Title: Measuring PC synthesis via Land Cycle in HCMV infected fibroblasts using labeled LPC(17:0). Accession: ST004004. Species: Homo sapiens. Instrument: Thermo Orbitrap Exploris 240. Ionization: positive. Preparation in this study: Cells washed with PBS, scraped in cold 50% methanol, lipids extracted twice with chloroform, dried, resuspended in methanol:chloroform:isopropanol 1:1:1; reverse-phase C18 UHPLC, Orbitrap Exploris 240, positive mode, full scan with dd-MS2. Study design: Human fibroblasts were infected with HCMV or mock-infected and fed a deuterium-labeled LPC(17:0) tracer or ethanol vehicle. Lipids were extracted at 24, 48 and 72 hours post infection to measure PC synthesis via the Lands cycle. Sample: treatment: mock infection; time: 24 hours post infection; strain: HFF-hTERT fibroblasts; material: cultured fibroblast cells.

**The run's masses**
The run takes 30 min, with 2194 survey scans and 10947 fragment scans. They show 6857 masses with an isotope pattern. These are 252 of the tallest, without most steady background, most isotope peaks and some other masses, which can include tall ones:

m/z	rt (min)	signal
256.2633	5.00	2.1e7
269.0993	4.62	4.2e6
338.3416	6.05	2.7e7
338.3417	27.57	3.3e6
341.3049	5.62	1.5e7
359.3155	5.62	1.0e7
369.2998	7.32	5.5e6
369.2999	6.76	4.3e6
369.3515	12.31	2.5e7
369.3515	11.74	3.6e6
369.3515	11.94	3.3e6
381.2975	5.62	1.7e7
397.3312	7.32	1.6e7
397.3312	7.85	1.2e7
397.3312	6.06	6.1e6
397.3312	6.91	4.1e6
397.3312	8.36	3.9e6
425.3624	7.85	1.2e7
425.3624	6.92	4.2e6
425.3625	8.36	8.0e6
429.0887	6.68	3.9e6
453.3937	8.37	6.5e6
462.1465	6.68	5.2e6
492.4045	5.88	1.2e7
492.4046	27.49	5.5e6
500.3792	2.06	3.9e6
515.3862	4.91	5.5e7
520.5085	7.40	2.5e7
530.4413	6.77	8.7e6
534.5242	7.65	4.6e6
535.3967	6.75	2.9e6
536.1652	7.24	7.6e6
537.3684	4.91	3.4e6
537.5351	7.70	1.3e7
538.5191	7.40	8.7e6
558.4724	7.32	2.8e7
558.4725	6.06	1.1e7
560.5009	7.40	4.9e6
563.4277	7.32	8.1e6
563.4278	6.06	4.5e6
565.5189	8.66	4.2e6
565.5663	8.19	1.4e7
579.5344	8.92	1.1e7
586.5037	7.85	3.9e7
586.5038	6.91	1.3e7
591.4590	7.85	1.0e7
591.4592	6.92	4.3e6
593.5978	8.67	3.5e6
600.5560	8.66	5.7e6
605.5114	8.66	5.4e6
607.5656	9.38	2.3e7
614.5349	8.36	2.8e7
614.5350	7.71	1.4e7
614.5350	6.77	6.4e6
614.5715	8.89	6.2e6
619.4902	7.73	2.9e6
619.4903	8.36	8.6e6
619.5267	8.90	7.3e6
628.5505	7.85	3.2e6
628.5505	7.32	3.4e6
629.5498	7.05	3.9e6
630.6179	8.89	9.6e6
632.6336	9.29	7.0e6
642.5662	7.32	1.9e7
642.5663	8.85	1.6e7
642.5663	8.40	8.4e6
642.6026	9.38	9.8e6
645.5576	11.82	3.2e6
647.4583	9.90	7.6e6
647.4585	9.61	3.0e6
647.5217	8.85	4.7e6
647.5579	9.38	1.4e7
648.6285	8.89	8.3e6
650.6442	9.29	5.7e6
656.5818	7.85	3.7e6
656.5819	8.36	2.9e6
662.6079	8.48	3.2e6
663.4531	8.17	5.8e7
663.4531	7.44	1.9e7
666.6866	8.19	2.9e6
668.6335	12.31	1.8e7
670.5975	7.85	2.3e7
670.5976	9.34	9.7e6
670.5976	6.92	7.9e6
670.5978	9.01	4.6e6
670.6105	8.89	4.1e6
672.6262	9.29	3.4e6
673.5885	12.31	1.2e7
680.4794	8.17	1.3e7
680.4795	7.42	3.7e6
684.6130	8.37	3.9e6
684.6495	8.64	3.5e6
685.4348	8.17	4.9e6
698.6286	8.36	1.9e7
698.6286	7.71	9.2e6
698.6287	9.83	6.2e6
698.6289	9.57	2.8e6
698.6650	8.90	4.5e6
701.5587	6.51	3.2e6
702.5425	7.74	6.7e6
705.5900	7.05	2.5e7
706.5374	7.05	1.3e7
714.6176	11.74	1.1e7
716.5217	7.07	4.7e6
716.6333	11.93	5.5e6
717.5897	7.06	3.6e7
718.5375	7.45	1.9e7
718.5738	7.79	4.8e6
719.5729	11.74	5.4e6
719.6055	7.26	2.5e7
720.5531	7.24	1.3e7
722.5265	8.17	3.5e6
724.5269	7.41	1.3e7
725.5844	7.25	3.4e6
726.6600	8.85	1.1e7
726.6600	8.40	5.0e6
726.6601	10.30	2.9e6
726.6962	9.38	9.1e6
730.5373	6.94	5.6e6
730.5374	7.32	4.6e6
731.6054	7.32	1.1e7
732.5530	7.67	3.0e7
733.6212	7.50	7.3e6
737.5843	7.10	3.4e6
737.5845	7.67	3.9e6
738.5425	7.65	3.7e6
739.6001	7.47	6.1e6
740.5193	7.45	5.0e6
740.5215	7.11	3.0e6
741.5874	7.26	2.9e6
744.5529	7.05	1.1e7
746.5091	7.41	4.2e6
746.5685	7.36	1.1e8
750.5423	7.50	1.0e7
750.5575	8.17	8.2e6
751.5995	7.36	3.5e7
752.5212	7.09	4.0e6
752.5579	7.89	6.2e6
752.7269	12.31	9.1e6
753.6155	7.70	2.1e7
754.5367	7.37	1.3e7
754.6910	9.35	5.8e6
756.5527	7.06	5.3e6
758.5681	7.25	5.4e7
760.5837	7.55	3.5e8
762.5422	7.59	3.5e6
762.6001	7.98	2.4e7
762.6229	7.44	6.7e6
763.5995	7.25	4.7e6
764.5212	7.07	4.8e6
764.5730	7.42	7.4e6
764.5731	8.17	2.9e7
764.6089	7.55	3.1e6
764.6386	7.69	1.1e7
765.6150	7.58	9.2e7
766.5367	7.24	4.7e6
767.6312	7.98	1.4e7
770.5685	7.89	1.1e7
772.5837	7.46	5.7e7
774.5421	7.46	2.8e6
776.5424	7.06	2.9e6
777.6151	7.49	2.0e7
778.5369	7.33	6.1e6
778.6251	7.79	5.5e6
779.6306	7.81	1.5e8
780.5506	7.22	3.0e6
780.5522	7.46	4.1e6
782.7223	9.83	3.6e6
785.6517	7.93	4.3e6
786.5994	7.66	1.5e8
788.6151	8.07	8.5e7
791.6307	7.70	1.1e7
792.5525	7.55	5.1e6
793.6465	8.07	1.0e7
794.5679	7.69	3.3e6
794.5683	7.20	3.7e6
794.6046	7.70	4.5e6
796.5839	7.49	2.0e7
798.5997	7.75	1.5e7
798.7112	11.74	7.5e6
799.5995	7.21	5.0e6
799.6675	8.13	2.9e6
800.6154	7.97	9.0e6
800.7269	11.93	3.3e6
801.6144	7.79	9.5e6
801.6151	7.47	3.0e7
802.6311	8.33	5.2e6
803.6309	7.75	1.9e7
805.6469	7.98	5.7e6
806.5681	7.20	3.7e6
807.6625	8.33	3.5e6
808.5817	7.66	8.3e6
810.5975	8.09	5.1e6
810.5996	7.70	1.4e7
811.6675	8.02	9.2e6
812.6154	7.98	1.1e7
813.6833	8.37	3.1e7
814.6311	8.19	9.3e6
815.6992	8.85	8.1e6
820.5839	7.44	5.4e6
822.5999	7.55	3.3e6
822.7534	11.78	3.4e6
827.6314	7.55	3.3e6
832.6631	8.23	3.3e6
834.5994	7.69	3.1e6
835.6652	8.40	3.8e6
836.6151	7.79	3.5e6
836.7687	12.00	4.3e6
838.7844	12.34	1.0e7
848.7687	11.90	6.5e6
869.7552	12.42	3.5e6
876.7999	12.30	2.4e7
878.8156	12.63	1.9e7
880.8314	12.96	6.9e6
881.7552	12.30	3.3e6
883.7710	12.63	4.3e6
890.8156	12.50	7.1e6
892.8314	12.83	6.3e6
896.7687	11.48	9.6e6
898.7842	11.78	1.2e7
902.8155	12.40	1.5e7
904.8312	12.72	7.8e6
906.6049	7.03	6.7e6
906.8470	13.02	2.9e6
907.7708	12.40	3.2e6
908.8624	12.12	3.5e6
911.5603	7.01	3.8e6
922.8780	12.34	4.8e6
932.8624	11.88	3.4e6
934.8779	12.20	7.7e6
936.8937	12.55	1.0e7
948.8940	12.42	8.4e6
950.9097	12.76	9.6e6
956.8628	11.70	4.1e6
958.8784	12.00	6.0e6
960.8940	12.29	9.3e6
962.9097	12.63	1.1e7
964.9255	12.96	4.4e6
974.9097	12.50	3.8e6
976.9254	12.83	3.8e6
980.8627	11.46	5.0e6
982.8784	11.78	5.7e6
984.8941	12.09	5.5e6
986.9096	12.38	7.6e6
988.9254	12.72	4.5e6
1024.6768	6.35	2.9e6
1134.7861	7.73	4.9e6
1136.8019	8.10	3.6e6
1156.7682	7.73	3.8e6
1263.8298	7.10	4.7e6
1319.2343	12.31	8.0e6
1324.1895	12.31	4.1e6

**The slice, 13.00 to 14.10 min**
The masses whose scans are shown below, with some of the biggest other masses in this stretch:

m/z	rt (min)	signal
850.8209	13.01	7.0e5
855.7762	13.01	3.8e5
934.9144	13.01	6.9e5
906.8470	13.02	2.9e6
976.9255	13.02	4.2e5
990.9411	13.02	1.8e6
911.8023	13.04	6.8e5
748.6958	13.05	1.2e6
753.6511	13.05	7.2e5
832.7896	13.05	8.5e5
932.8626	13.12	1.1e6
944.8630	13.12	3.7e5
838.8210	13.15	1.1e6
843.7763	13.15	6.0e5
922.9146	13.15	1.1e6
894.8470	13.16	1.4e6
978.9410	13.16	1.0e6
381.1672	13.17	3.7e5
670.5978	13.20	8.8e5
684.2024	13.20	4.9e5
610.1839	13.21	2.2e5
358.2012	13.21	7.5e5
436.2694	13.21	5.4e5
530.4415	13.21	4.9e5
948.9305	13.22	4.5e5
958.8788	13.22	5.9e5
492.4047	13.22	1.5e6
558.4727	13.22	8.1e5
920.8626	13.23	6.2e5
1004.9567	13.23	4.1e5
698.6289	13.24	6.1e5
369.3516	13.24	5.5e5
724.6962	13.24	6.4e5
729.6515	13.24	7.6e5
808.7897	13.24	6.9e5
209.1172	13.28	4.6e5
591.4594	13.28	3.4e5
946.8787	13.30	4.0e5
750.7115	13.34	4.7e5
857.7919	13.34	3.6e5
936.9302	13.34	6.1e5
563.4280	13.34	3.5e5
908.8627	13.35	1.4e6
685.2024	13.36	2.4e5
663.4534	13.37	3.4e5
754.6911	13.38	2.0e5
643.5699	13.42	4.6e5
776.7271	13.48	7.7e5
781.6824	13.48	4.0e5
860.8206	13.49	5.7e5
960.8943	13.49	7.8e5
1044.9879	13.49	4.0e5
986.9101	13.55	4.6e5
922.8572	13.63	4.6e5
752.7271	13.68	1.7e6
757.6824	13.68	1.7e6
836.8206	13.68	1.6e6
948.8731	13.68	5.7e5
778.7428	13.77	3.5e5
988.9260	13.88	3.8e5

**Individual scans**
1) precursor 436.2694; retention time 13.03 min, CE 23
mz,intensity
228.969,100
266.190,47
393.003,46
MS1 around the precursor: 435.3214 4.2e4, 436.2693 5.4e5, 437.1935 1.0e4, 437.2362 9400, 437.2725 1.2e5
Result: Ion formula probably C24H38NO6+. A better scan would help confirm this. Some main peaks are unassigned, so the spectrum may be mixed.

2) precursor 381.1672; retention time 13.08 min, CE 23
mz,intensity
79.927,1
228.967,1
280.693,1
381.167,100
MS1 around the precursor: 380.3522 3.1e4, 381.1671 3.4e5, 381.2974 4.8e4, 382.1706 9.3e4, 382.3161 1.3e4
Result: Ion formula probably C21H26NaO5+. This ion alone may not settle the call.

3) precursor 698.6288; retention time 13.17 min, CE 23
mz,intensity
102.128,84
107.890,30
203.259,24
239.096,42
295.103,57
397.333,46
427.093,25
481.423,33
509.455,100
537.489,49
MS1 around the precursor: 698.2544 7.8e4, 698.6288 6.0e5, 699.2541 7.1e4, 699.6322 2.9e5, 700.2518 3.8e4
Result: The ion is C42H84NO6+.

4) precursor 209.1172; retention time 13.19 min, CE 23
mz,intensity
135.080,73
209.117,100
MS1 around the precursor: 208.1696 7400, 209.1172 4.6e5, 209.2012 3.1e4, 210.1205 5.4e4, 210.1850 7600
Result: Ion C12H17O3+, likely [M+H]+ of C12H16O3; structure open. Confidence 0.84.
Peaks: 135.080: C9H11O+; 209.117: C12H17O3+ (precursor)

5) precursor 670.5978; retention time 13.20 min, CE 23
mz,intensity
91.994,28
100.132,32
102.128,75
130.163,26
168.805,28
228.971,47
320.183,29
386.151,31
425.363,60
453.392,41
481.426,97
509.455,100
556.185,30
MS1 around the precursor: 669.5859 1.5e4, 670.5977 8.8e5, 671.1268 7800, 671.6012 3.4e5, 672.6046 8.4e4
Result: The ion is C40H80NO6+. Confidence 0.97. Likely class: Glycerolipids. A better scan would help confirm this.
Peaks: 425.363: C26H49O4+; 481.426: C30H57O4+; 509.455: C32H61O4+

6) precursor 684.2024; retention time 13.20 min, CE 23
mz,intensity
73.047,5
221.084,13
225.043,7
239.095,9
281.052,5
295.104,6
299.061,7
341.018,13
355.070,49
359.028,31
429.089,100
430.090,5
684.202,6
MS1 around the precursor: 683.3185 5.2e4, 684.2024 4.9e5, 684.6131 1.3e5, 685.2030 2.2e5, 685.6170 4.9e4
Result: Likely siloxane background ion. Confidence 0.95.

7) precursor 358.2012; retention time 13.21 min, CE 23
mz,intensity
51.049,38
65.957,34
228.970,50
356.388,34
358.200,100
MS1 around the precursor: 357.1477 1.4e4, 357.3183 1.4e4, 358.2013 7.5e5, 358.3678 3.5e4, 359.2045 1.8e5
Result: Ion formula probably C21H28NO4+.

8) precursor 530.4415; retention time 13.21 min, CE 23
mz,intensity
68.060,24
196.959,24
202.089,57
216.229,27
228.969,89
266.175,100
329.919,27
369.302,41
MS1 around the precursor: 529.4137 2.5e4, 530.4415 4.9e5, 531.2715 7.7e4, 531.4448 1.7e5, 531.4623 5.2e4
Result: Ion formula probably C30H60NO6+. Some main peaks are unassigned, so the spectrum may be mixed.

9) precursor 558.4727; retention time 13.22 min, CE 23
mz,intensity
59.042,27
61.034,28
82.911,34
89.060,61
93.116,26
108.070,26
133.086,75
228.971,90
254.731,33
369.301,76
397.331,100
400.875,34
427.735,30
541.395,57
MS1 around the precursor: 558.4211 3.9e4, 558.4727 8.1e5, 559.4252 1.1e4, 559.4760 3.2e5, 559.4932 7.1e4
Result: Ion formula probably C32H64NO6+.

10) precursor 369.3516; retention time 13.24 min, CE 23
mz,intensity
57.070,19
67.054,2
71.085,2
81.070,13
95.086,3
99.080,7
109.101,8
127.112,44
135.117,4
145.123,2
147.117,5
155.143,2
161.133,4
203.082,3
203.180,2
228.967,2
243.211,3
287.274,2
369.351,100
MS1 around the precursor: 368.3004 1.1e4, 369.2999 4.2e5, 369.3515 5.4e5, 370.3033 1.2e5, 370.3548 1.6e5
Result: The ion is C27H45+. A better scan would help confirm this.

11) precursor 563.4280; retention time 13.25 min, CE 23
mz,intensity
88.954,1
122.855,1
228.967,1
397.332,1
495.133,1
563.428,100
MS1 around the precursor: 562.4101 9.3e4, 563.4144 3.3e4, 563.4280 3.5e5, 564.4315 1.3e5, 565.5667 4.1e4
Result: Ion formula probably C32H60NaO6+. A better scan would help confirm this.

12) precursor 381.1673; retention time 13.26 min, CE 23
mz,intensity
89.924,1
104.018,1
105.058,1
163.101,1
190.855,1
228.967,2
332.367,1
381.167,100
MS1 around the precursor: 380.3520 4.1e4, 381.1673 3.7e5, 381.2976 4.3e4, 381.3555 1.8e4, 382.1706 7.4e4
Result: Ion formula probably C21H26NaO5+. This ion alone may not settle the call.

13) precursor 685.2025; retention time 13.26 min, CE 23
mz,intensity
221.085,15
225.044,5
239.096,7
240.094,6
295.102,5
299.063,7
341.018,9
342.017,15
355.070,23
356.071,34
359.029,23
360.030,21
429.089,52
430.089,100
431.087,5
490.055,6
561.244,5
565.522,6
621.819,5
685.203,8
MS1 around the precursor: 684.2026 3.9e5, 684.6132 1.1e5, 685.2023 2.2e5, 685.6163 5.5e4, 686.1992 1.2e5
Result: Likely siloxane background ion. Confidence 0.95.

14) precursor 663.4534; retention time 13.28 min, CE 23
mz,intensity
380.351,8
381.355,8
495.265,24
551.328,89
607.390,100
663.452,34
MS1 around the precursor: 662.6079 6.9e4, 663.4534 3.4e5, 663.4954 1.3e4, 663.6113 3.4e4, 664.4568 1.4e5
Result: [M+H]+ of C42H63O4P, probably Tris(2,4-di-tert-butylphenyl)phosphate, CC(C)(C)c1ccc(OP(=O)(Oc2ccc(C(C)(C)C)cc2C(C)(C)C)Oc2ccc(C(C)(C)C)cc2C(C)(C)C)c(C(C)(C)C)c1. Confidence 0.78. Likely class: Organic phosphoric acids and derivatives.
Peaks: 495.265: C30H40O4P+; 551.328: C34H48O4P+; 607.390: C38H56O4P+; 663.452: C42H64O4P+ (precursor)
Ranked candidates for C42H63O4P [M+H]+: 78% Tris(2,4-di-tert-butylphenyl)phosphate, CC(C)(C)c1ccc(OP(=O)(Oc2ccc(C(C)(C)C)cc2C(C)(C)C)Oc2ccc(C(C)(C)C)cc2C(C)(C)C)c(C(C)(C)C)c1; 22% none of these

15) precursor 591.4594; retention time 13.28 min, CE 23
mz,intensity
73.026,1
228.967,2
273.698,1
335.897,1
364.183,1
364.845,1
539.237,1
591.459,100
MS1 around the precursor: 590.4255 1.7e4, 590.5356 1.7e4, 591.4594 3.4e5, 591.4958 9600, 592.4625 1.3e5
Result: Ion formula probably C34H64NaO6+. A better scan would help confirm this.

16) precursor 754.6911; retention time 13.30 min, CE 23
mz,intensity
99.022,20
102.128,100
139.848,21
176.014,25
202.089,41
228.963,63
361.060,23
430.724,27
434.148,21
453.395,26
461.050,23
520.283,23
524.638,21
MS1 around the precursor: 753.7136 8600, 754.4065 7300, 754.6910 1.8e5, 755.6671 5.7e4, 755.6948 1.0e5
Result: Ion formula probably C46H92NO6+.

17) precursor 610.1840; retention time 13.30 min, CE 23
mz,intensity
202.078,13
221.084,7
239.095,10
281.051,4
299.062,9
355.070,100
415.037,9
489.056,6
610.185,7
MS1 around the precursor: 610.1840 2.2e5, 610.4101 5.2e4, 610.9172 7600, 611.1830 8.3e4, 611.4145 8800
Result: Likely siloxane background ion. Confidence 0.95.

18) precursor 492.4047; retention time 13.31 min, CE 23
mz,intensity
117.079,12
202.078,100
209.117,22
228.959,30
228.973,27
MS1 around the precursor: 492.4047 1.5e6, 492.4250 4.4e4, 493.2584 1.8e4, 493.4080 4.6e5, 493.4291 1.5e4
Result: Ion formula probably C30H54NO4+. A better scan would help confirm this.

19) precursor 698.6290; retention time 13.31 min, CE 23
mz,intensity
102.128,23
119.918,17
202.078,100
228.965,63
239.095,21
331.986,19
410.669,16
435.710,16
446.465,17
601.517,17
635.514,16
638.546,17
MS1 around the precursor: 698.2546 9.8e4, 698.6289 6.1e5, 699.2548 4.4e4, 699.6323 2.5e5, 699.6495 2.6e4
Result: The ion is C42H84NO6+. A better scan would help confirm this.

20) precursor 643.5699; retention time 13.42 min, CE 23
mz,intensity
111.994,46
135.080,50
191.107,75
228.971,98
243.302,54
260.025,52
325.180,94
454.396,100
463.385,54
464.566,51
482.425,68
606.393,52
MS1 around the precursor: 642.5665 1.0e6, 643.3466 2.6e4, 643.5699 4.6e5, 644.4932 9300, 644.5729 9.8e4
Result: The ion is C38H76NO6+. What was isolated is the M+1 isotope of that ion.

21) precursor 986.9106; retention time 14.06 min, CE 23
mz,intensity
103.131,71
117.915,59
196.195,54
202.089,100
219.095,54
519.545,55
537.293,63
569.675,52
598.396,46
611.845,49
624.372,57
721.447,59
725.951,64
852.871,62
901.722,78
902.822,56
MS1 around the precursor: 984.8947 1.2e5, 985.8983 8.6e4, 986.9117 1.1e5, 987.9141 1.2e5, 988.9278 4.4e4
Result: Ion formula probably C63H120NO6+. Some main peaks are unassigned, so the spectrum may be mixed.

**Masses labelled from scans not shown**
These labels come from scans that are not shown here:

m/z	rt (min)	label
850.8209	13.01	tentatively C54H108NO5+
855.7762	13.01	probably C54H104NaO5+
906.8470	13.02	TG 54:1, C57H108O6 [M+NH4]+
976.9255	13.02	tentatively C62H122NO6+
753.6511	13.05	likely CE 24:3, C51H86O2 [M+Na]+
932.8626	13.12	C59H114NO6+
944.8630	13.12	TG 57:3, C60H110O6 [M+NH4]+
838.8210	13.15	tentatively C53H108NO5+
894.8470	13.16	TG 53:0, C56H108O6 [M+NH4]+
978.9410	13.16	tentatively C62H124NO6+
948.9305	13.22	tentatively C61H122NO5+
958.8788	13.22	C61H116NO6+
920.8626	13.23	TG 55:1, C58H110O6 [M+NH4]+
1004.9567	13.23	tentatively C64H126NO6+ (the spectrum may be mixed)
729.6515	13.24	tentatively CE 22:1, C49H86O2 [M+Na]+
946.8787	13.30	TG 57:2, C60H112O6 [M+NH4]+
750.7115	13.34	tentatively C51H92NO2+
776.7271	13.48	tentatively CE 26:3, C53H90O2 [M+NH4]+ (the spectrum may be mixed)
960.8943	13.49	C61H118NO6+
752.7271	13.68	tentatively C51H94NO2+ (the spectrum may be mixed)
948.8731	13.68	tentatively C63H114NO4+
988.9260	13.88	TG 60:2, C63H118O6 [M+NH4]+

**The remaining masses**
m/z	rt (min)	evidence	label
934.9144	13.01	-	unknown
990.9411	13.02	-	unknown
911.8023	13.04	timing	probably [M+Na]+ of the molecule that gives 906.8470 (TG 54:1)
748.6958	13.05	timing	probably [M+NH4]+ of the molecule that gives 753.6511 (likely CE 24:3)
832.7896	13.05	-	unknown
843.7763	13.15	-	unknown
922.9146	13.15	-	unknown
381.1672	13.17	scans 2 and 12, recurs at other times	tentatively C21H26NaO5+ (perhaps background, or a peak's tail)
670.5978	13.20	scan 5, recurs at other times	probably C40H80NO6+ (perhaps background, or a peak's tail)
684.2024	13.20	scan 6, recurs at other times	probably a siloxane background ion (perhaps background, or a peak's tail)
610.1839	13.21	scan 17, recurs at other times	probably a siloxane background ion (perhaps background, or a peak's tail)
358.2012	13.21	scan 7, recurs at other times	tentatively C21H28NO4+ (perhaps background, or a peak's tail)
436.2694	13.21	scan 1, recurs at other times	tentatively C24H38NO6+ (the spectrum may be mixed) (perhaps background, or a peak's tail)
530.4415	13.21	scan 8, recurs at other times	tentatively C30H60NO6+ (the spectrum may be mixed) (perhaps background, or a peak's tail)
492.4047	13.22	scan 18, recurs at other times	tentatively C30H54NO4+ (perhaps background, or a peak's tail)
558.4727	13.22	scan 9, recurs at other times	tentatively C32H64NO6+ (perhaps background, or a peak's tail)
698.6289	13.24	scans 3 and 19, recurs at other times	probably C42H84NO6+ (perhaps background, or a peak's tail)
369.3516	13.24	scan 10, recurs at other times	probably C27H45+ (perhaps background, or a peak's tail)
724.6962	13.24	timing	probably [M+NH4]+ of the molecule that gives 729.6515 (tentatively CE 22:1)
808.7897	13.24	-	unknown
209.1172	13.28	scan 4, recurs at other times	probably C12H16O3 [M+H]+ (perhaps background, or a peak's tail)
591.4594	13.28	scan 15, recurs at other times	tentatively C34H64NaO6+ (perhaps background, or a peak's tail)
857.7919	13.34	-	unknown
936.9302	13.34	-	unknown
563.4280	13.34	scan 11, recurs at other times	tentatively C32H60NaO6+ (perhaps background, or a peak's tail)
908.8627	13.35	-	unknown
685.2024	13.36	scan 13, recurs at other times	probably a siloxane background ion (perhaps background, or a peak's tail)
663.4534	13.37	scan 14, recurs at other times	likely Tris(2,4-di-tert-butylphenyl)phosphate, C42H63O4P [M+H]+, usually a lab contaminant (perhaps background, or a peak's tail)
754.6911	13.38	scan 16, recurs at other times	tentatively C46H92NO6+ (perhaps background, or a peak's tail)
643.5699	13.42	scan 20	perhaps an isotope peak of C38H76NO6+
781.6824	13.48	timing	probably [M+Na]+ of the molecule that gives 776.7271 (tentatively CE 26:3)
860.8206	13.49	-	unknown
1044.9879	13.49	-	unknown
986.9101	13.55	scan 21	tentatively C63H120NO6+ (the spectrum may be mixed)
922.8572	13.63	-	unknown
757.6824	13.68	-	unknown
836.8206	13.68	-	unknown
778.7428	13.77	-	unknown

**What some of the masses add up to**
- At 13.02 min, 2 masses probably come from one molecule, TG 54:1 (C57H108O6): 906.8470 [M+NH4]+ and 911.8023 [M+Na]+.
- At 13.05 min, 2 masses probably come from one molecule, likely CE 24:3 (C51H86O2): 753.6511 [M+Na]+ and 748.6958 [M+NH4]+.
- At 13.24 min, 2 masses probably come from one molecule, tentatively CE 22:1 (C49H86O2): 729.6515 [M+Na]+ and 724.6962 [M+NH4]+.
- At 13.48 min, 2 masses probably come from one molecule, tentatively CE 26:3 (C53H90O2): 776.7271 [M+NH4]+ and 781.6824 [M+Na]+.